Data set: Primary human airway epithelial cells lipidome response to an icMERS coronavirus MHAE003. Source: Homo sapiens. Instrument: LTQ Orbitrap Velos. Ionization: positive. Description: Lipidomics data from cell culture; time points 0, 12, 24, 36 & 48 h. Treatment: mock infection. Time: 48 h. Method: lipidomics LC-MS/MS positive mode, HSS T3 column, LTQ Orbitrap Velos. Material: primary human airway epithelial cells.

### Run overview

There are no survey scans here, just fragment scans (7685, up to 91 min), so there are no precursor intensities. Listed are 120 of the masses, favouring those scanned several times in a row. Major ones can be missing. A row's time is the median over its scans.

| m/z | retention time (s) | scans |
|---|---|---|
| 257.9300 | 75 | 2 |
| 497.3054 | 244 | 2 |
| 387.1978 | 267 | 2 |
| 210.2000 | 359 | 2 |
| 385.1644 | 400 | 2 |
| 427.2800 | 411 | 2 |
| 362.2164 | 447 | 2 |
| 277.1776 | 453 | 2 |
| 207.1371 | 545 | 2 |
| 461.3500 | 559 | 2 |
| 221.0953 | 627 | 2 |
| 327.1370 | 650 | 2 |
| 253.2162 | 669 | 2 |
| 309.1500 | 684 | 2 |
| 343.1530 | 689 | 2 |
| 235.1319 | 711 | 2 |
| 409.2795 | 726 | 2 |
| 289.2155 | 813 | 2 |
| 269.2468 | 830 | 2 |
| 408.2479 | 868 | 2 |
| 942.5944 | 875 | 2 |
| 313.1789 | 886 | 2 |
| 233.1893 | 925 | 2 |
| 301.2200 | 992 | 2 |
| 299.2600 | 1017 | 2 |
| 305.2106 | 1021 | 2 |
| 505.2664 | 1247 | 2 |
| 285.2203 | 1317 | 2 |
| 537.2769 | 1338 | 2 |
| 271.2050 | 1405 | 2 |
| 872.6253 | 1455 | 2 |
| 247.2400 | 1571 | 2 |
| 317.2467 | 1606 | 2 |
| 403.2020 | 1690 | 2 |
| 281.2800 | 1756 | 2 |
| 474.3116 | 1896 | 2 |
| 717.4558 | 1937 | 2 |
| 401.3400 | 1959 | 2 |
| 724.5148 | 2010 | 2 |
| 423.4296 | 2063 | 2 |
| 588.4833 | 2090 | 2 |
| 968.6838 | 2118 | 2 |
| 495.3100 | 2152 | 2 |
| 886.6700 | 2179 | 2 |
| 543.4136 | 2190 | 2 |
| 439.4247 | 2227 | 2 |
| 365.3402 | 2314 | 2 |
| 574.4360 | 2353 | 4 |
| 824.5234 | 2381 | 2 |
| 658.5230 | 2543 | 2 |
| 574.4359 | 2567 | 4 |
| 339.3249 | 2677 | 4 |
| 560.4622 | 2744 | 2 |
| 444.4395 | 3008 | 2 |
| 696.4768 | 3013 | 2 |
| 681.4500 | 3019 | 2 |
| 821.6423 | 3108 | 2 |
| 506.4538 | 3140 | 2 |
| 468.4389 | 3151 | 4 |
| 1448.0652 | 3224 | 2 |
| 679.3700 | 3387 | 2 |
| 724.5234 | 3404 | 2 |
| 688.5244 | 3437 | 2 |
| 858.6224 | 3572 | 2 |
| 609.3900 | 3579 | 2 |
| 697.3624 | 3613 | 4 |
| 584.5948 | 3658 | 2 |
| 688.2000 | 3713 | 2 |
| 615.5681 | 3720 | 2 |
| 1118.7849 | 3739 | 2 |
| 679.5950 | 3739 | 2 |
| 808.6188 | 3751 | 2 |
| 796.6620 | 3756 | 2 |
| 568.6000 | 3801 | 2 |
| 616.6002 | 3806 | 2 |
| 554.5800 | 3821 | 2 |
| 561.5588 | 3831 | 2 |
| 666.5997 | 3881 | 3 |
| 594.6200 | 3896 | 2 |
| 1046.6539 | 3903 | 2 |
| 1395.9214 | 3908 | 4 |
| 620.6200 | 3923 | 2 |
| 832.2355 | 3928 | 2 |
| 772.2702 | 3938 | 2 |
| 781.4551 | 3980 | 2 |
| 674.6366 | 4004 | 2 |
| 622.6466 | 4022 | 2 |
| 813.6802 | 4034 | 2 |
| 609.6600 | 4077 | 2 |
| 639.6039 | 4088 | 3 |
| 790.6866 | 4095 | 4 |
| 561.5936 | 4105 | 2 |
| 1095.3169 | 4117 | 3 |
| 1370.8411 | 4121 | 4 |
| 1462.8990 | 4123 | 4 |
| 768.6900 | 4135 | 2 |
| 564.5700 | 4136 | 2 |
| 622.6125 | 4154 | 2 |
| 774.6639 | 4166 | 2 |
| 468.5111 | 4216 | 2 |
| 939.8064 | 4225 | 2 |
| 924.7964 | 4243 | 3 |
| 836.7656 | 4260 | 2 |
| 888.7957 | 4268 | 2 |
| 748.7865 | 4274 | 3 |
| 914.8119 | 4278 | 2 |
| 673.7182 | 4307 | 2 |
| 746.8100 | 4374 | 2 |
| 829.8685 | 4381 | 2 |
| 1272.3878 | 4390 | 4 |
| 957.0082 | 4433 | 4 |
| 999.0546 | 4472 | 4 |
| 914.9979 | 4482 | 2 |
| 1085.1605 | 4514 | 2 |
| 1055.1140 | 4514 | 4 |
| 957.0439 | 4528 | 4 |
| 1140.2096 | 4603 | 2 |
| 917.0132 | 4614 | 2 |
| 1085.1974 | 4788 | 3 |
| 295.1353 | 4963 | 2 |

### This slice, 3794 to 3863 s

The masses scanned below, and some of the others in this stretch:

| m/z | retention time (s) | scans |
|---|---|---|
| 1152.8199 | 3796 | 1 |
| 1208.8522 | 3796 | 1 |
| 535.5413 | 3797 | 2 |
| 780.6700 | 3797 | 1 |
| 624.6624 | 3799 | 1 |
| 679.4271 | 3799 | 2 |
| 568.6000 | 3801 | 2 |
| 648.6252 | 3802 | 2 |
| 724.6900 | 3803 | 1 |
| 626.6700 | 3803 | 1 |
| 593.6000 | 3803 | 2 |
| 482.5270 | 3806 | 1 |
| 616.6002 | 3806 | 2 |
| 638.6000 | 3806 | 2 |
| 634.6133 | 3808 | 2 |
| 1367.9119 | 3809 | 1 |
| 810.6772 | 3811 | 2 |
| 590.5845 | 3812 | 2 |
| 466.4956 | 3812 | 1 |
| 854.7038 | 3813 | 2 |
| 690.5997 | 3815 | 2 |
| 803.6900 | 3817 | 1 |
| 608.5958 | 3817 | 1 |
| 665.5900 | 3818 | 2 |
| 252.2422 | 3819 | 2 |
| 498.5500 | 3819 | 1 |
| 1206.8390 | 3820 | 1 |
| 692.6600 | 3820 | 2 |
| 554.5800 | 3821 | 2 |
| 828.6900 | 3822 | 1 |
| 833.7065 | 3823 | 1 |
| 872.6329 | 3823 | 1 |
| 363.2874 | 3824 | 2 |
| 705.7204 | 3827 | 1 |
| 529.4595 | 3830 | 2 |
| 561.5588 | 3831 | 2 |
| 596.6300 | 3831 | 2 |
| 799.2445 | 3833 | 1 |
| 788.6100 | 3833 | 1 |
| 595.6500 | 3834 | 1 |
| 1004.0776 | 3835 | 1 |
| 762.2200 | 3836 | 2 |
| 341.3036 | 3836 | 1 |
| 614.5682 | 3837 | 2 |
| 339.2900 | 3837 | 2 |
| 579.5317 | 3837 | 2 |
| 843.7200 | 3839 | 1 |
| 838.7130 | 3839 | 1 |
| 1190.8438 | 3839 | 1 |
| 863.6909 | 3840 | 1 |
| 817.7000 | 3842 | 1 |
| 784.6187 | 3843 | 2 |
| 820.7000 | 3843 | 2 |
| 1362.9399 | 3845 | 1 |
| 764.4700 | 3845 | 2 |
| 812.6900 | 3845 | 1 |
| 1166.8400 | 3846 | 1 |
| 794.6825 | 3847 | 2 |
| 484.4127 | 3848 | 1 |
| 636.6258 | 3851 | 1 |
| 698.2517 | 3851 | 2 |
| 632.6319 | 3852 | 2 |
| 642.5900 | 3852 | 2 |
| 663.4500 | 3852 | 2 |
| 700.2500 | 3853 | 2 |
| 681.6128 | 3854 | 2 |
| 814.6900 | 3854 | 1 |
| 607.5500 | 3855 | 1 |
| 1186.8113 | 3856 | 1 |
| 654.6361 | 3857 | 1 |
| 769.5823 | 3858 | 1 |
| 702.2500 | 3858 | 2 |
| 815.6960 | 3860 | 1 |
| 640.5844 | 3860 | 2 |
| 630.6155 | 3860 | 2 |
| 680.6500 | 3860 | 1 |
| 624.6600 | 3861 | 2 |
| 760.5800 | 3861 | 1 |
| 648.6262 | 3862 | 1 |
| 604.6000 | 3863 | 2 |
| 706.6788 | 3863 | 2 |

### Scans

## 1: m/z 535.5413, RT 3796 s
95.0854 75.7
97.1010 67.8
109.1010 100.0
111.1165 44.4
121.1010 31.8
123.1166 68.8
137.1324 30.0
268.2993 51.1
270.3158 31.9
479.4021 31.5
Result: Low-mass fragments fit 137.1324 C10H17+, 123.1166 C9H15+, 121.1010 C9H13+, 111.1165 C8H15+, 109.1010 C8H13+, 97.1010 C7H13+, 95.0854 C7H11+. Ranked ion formulas (unconfirmed): C36H71O2+, score 0.30. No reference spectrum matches.

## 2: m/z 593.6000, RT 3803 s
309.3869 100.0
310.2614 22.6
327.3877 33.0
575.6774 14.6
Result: Composition C38H77N2O2+; not identified further. A better scan would help confirm this. Much of the strong signal is not assigned to this ion.

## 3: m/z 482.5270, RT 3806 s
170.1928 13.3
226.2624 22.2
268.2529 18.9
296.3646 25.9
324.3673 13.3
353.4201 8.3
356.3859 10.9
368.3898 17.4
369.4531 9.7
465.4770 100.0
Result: Tentative composition C32H68NO+. A better scan would help confirm this. Much of the strong signal is not assigned to this ion.

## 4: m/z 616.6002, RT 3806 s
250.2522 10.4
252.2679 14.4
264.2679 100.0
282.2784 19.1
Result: Fragments are those of a ceramide. Mass fits Cer 18:1;O2/23:1, C41H79NO3, as [M+H-H2O]+.
Peaks: 250.2522 = C17H32N+; 252.2679 = C17H34N+; 264.2679 = C18H34N+; 282.2784 = C18H36NO+

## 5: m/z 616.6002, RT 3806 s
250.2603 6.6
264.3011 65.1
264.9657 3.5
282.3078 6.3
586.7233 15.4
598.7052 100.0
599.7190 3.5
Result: Composition C41H78NO2+; not identified further. A better scan would help confirm this. Much of the strong signal is not assigned to this ion.

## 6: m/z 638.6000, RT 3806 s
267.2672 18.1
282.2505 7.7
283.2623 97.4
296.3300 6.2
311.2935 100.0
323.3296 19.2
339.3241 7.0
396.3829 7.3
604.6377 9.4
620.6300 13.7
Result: Composition C40H80NO4+; not identified further. Estimated probability 0.95.
Peaks: 267.2672 = C18H35O+; 283.2623 = C18H35O2+; 296.3300 = C20H42N+; 311.2935 = C20H39O2+; 323.3296 = C22H43O+; 339.3241 = C22H43O2+; 396.3829 = C25H50NO2+

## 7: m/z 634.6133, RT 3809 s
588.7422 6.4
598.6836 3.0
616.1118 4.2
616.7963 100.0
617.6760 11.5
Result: Appears at about the same time as scan 4, and together they fit one molecule, C41H79NO3, as [M+H-H2O]+ there and [M+H]+ here. So this ion is probably C41H80NO3+.

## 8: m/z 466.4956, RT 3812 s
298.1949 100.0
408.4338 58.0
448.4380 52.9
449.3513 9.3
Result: Tentative composition C31H64NO+.

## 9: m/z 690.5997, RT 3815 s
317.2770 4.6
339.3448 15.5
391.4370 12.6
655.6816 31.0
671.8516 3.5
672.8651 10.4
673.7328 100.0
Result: Composition C43H80NO5+; not identified further. A better scan would help confirm this. Much of the strong signal is not assigned to this ion.

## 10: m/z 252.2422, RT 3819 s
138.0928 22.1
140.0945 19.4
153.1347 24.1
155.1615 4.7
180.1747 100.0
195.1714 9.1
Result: Tentative composition C15H30N3+. A better scan would help confirm this. Estimated probability 0.73.
Peaks: 180.1747 = C12H22N+ (loss of C3H8N2)

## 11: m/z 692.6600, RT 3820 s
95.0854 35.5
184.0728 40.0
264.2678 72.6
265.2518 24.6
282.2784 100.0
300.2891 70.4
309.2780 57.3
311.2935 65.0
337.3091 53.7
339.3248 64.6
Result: Likely inorganic or metal-containing ion. A better scan would help confirm this. Estimated probability 0.70.

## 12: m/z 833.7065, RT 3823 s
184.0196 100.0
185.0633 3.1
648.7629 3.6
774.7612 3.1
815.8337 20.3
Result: Tentative composition C47H98N2O7P+. A better scan would help confirm this.

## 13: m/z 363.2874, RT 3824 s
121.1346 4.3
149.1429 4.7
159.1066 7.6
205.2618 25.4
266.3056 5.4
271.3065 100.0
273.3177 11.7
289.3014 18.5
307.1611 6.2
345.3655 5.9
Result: Composition C23H39O3+; not identified further. A better scan would help confirm this. Much of the strong signal is not assigned to this ion.

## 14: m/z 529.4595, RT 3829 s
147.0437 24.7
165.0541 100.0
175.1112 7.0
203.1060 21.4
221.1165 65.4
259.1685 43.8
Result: Tentatively CCCCCCCCCCCCCCCCCCOC(=O)C=Cc1cc(C(C)(C)C)c(O)c(C(C)(C)C)c1 or a related isomer (C35H60O3, [M+H]+). Estimated probability 0.70.
Peaks: 147.0437 = C9H7O2+; 165.0541 = C9H9O3+; 175.1112 = C12H15O+; 203.1060 = C13H15O2+; 221.1165 = C13H17O3+; 259.1685 = C17H23O2+

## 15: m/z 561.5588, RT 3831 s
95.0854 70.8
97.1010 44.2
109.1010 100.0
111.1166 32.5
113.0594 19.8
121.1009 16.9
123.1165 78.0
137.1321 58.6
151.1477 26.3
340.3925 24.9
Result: Likely formula C38H72O2 ([M+H]+, ion C38H73O2+). Estimated probability 0.77.
Peaks: 95.0854 = C7H11+; 97.1010 = C7H13+; 109.1010 = C8H13+; 111.1166 = C8H15+; 113.0594 = C6H9O2+; 121.1009 = C9H13+; 123.1165 = C9H15+; 137.1321 = C10H17+; 151.1477 = C11H19+

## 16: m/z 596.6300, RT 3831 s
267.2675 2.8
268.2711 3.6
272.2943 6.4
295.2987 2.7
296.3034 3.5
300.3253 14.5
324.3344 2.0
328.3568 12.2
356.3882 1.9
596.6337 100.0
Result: Ranked ion formulas (unconfirmed): C39H82NO2+, score 0.26. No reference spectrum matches.

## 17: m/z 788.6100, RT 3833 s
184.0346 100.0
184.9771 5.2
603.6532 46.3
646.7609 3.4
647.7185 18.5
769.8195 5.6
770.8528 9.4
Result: Tentative composition C44H87NO8P+. A better scan would help confirm this.

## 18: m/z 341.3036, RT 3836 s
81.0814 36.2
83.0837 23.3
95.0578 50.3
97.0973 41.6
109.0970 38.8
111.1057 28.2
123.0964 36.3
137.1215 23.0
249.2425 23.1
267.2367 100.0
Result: Tentative composition C21H41O3+. Much of the strong signal is not assigned to this ion.

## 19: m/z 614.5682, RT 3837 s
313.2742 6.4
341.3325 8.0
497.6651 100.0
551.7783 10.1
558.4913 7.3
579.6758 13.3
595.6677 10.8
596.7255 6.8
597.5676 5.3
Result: Tentative composition C37H76NO5+. Much of the strong signal is not assigned to this ion.

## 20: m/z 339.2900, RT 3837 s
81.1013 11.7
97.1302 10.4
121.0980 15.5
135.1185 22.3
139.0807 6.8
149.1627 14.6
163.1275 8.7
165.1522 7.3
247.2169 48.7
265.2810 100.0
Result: Composition C21H39O3+; not identified further. A better scan would help confirm this. Much of the strong signal is not assigned to this ion.

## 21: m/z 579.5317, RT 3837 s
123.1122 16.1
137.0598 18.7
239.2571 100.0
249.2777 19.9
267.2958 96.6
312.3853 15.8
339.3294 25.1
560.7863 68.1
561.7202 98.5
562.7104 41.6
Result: Composition C37H71O4+; not identified further. A better scan would help confirm this.

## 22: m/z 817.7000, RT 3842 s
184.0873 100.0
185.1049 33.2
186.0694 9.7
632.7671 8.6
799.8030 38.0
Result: Tentative composition C47H96N2O6P+. What was isolated is the M+2 isotope of that ion. Estimated probability 0.63.

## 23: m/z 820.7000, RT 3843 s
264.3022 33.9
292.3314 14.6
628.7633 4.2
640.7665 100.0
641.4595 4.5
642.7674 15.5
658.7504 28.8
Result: Composition C50H94NO7+; not identified further. A better scan would help confirm this. Much of the strong signal is not assigned to this ion.

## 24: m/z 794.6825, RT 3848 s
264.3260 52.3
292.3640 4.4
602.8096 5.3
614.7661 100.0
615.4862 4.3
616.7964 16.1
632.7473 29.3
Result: Composition C48H92NO7+; not identified further. A better scan would help confirm this. Much of the strong signal is not assigned to this ion.

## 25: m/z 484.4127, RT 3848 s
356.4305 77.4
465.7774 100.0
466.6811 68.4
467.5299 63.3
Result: Tentative composition C32H54NO2+. A better scan would help confirm this.

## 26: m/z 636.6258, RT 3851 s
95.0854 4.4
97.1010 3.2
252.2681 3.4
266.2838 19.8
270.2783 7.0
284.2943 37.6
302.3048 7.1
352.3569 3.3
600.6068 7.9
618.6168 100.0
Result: A weak lead: Cer 41:1;O2, C41H81NO3, [M+H]+. Estimated probability 0.55.
Peaks: 95.0854 = C7H11+; 266.2838 = C18H36N+; 270.2783 = C17H36NO+; 284.2943 = C18H38NO+; 302.3048 = C18H40NO2+; 600.6068 = C41H78NO+ (loss of 2 H2O); 618.6168 = C41H80NO2+ (loss of H2O)

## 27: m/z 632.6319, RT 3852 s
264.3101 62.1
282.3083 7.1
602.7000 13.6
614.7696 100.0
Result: Composition C42H82NO2+; not identified further. A better scan would help confirm this. Much of the strong signal is not assigned to this ion.

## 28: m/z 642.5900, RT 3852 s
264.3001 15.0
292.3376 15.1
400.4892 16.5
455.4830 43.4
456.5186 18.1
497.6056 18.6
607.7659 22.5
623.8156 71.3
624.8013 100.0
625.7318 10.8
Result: Tentative composition C39H78NO5+. What was isolated is the M+2 isotope of that ion.

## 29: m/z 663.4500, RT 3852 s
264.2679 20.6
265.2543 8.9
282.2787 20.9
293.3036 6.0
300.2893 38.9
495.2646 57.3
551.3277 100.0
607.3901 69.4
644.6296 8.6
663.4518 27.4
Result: Likely formula C42H63O4P ([M+H]+, ion C42H64O4P+). A better scan would help confirm this. Estimated probability 0.76.
Peaks: 495.2646 = C30H40O4P+ (loss of C12H24); 551.3277 = C34H48O4P+ (loss of C8H16); 607.3901 = C38H56O4P+ (loss of C4H8); 663.4518 = C42H64O4P+ (precursor)
Structure candidates for C42H63O4P [M+H]+, most likely first: Tris(2,4-di-tert-butylphenyl)phosphate, CC(C)(C)c1ccc(OP(=O)(Oc2ccc(C(C)(C)C)cc2C(C)(C)C)Oc2ccc(C(C)(C)C)cc2C(C)(C)C)c(C(C)(C)C)c1 0.18; tris(2,5-ditert-butylphenyl) phosphate, CC(C)(C)c1ccc(C(C)(C)C)c(OP(=O)(Oc2cc(C(C)(C)C)ccc2C(C)(C)C)Oc2cc(C(C)(C)C)ccc2C(C)(C)C)c1 0.04; none of these 0.78

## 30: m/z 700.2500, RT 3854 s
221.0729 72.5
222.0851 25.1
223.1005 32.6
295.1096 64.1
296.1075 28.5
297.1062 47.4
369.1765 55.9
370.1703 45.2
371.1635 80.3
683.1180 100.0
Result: Likely siloxane background ion. A better scan would help confirm this. Estimated probability 0.93.

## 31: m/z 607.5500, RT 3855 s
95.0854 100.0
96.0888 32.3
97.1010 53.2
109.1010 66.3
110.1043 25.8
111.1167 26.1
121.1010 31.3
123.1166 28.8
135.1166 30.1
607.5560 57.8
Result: Low-mass fragments fit 135.1166 C10H15+, 123.1166 C9H15+, 121.1010 C9H13+, 111.1167 C8H15+, 109.1010 C8H13+, 97.1010 C7H13+, 95.0854 C7H11+. No formula scored well. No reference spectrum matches.

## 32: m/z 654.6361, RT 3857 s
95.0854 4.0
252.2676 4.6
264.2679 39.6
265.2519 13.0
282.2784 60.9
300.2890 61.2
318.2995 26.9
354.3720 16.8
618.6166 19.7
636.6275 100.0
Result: Likely the lipid Cer 41:0;O3 (C41H83NO4, [M+H]+). Estimated probability 0.78.
Peaks: 252.2676 = C17H34N+; 264.2679 = C18H34N+; 265.2519 = C18H33O+; 282.2784 = C18H36NO+; 300.2890 = C18H38NO2+; 318.2995 = C18H40NO3+; 354.3720 = C23H48NO+; 618.6166 = C41H80NO2+ (loss of 2 H2O); 636.6275 = C41H82NO3+ (loss of H2O)

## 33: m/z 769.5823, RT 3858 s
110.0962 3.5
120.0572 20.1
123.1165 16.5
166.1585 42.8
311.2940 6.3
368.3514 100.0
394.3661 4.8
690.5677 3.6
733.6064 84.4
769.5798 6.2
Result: Neutral losses: HCl to 733.6064. Low-mass fragments fit 166.1585 C11H20N+, 123.1165 C9H15+. No formula scored well. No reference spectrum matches.

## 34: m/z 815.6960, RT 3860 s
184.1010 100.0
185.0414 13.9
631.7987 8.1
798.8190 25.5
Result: Likely the lipid SM 42:1;O2 (C47H95N2O6P, [M+H]+). Estimated probability 0.76.

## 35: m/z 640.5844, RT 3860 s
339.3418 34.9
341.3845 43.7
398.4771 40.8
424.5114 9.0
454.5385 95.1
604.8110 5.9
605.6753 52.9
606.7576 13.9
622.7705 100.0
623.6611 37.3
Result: Tentative composition C39H78NO5+. Much of the strong signal is not assigned to this ion.

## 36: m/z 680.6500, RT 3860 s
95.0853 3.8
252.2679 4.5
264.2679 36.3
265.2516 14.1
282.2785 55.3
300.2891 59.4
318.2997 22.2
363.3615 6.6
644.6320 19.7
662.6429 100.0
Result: A weak lead: Cer 43:1;O3, C43H85NO4, [M+H]+. Estimated probability 0.53.
Peaks: 252.2679 = C17H34N+; 264.2679 = C18H34N+; 265.2516 = C18H33O+; 282.2785 = C18H36NO+; 300.2891 = C18H38NO2+; 318.2997 = C18H40NO3+; 363.3615 = C25H47O+; 644.6320 = C43H82NO2+ (loss of 2 H2O); 662.6429 = C43H84NO3+ (loss of H2O)

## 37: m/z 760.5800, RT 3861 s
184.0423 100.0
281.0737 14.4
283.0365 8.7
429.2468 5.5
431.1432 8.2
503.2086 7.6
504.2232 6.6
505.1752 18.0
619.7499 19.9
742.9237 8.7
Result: Tentative composition C42H83NO8P+. Estimated probability 0.70. Likely class: Glycerophospholipids.

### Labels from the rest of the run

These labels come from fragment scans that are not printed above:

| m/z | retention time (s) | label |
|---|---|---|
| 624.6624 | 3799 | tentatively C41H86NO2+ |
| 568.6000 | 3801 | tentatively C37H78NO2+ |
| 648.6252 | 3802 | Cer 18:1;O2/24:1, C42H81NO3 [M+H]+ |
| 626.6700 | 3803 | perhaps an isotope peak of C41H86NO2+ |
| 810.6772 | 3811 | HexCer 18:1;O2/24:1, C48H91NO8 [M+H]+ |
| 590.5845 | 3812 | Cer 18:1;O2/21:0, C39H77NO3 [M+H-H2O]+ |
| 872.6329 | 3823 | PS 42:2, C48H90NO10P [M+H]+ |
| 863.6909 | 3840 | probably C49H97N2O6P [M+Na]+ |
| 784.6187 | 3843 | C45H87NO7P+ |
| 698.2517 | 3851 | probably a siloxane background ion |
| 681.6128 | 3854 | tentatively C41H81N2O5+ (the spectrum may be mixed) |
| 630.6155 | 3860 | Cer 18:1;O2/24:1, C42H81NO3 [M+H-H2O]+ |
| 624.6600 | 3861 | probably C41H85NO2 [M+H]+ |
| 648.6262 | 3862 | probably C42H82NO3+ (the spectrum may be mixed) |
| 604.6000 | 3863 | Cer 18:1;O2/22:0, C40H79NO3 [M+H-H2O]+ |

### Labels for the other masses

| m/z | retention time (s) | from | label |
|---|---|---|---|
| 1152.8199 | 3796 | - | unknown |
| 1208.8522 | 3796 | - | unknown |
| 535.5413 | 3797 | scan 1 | unknown |
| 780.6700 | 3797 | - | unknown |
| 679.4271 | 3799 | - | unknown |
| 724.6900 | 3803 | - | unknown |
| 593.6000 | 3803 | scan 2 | probably C38H77N2O2+ (the spectrum may be mixed) |
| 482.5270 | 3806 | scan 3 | tentatively C32H68NO+ (the spectrum may be mixed) |
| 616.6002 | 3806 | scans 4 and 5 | Cer 18:1;O2/23:1, C41H79NO3 [M+H-H2O]+ |
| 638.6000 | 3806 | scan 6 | C40H80NO4+ |
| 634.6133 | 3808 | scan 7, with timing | probably [M+H]+ of the molecule that gives 616.6002 (Cer 18:1;O2/23:1) |
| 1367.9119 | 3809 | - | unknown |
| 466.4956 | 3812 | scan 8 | tentatively C31H64NO+ |
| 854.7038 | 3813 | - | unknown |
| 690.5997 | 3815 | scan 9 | probably C43H80NO5+ (the spectrum may be mixed) |
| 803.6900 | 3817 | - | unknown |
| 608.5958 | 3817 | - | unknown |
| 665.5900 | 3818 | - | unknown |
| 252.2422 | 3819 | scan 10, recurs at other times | tentatively C15H30N3+ (perhaps background, or a peak's tail) |
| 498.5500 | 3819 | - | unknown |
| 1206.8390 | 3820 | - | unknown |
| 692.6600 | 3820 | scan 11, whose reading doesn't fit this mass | unknown |
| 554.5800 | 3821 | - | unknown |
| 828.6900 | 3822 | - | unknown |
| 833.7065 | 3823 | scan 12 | tentatively C47H98N2O7P+ |
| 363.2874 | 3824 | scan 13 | probably C23H39O3+ (the spectrum may be mixed) |
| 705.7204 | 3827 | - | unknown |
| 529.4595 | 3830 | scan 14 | tentatively CCCCCCCCCCCCCCCCCCOC(=O)C=Cc1cc(C(C)(C)C)c(O)c(C(C)(C)C)c1 or an isomer, C35H60O3 [M+H]+, usually a lab contaminant |
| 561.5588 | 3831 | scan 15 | probably C38H72O2 [M+H]+ |
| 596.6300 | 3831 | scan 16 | unknown |
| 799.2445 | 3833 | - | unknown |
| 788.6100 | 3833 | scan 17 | tentatively C44H87NO8P+ |
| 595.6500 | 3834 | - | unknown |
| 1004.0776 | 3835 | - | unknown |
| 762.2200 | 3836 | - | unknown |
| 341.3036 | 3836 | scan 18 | tentatively C21H41O3+ (the spectrum may be mixed) |
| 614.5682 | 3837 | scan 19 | tentatively C37H76NO5+ (the spectrum may be mixed) |
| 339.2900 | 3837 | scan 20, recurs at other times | probably C21H39O3+ (the spectrum may be mixed) (perhaps background, or a peak's tail) |
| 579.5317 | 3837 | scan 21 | probably C37H71O4+ |
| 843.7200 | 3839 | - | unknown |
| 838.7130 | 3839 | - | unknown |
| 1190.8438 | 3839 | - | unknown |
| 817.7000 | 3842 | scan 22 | perhaps an isotope peak of C47H96N2O6P+ |
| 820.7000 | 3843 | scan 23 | probably C50H94NO7+ (the spectrum may be mixed) |
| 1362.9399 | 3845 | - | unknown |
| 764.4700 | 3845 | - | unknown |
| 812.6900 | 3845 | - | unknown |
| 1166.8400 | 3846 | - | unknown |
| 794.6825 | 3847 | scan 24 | probably C48H92NO7+ (the spectrum may be mixed) |
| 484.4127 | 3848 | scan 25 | tentatively C32H54NO2+ |
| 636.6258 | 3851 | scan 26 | tentatively Cer 41:1;O2, C41H81NO3 [M+H]+ |
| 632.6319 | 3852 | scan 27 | probably C42H82NO2+ (the spectrum may be mixed) |
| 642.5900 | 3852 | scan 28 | perhaps an isotope peak of C39H78NO5+ |
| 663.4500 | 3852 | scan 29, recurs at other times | probably C42H63O4P [M+H]+ (perhaps background, or a peak's tail) |
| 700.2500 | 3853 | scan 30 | probably a siloxane background ion |
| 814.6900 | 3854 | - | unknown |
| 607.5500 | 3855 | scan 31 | unknown |
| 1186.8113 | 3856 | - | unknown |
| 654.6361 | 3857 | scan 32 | likely Cer 41:0;O3, C41H83NO4 [M+H]+ |
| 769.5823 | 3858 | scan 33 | unknown |
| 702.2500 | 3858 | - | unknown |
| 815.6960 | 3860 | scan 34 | likely SM 42:1;O2, C47H95N2O6P [M+H]+ |
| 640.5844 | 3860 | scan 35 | tentatively C39H78NO5+ (the spectrum may be mixed) |
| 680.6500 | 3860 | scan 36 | tentatively Cer 43:1;O3, C43H85NO4 [M+H]+ |
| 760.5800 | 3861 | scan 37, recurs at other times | tentatively C42H83NO8P+ (perhaps background, or a peak's tail) |
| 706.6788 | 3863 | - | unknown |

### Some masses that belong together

- At 3806 s, 2 masses probably come from one molecule, Cer 18:1;O2/23:1 (C41H79NO3): 616.6002 [M+H-H2O]+ and 634.6133 [M+H]+.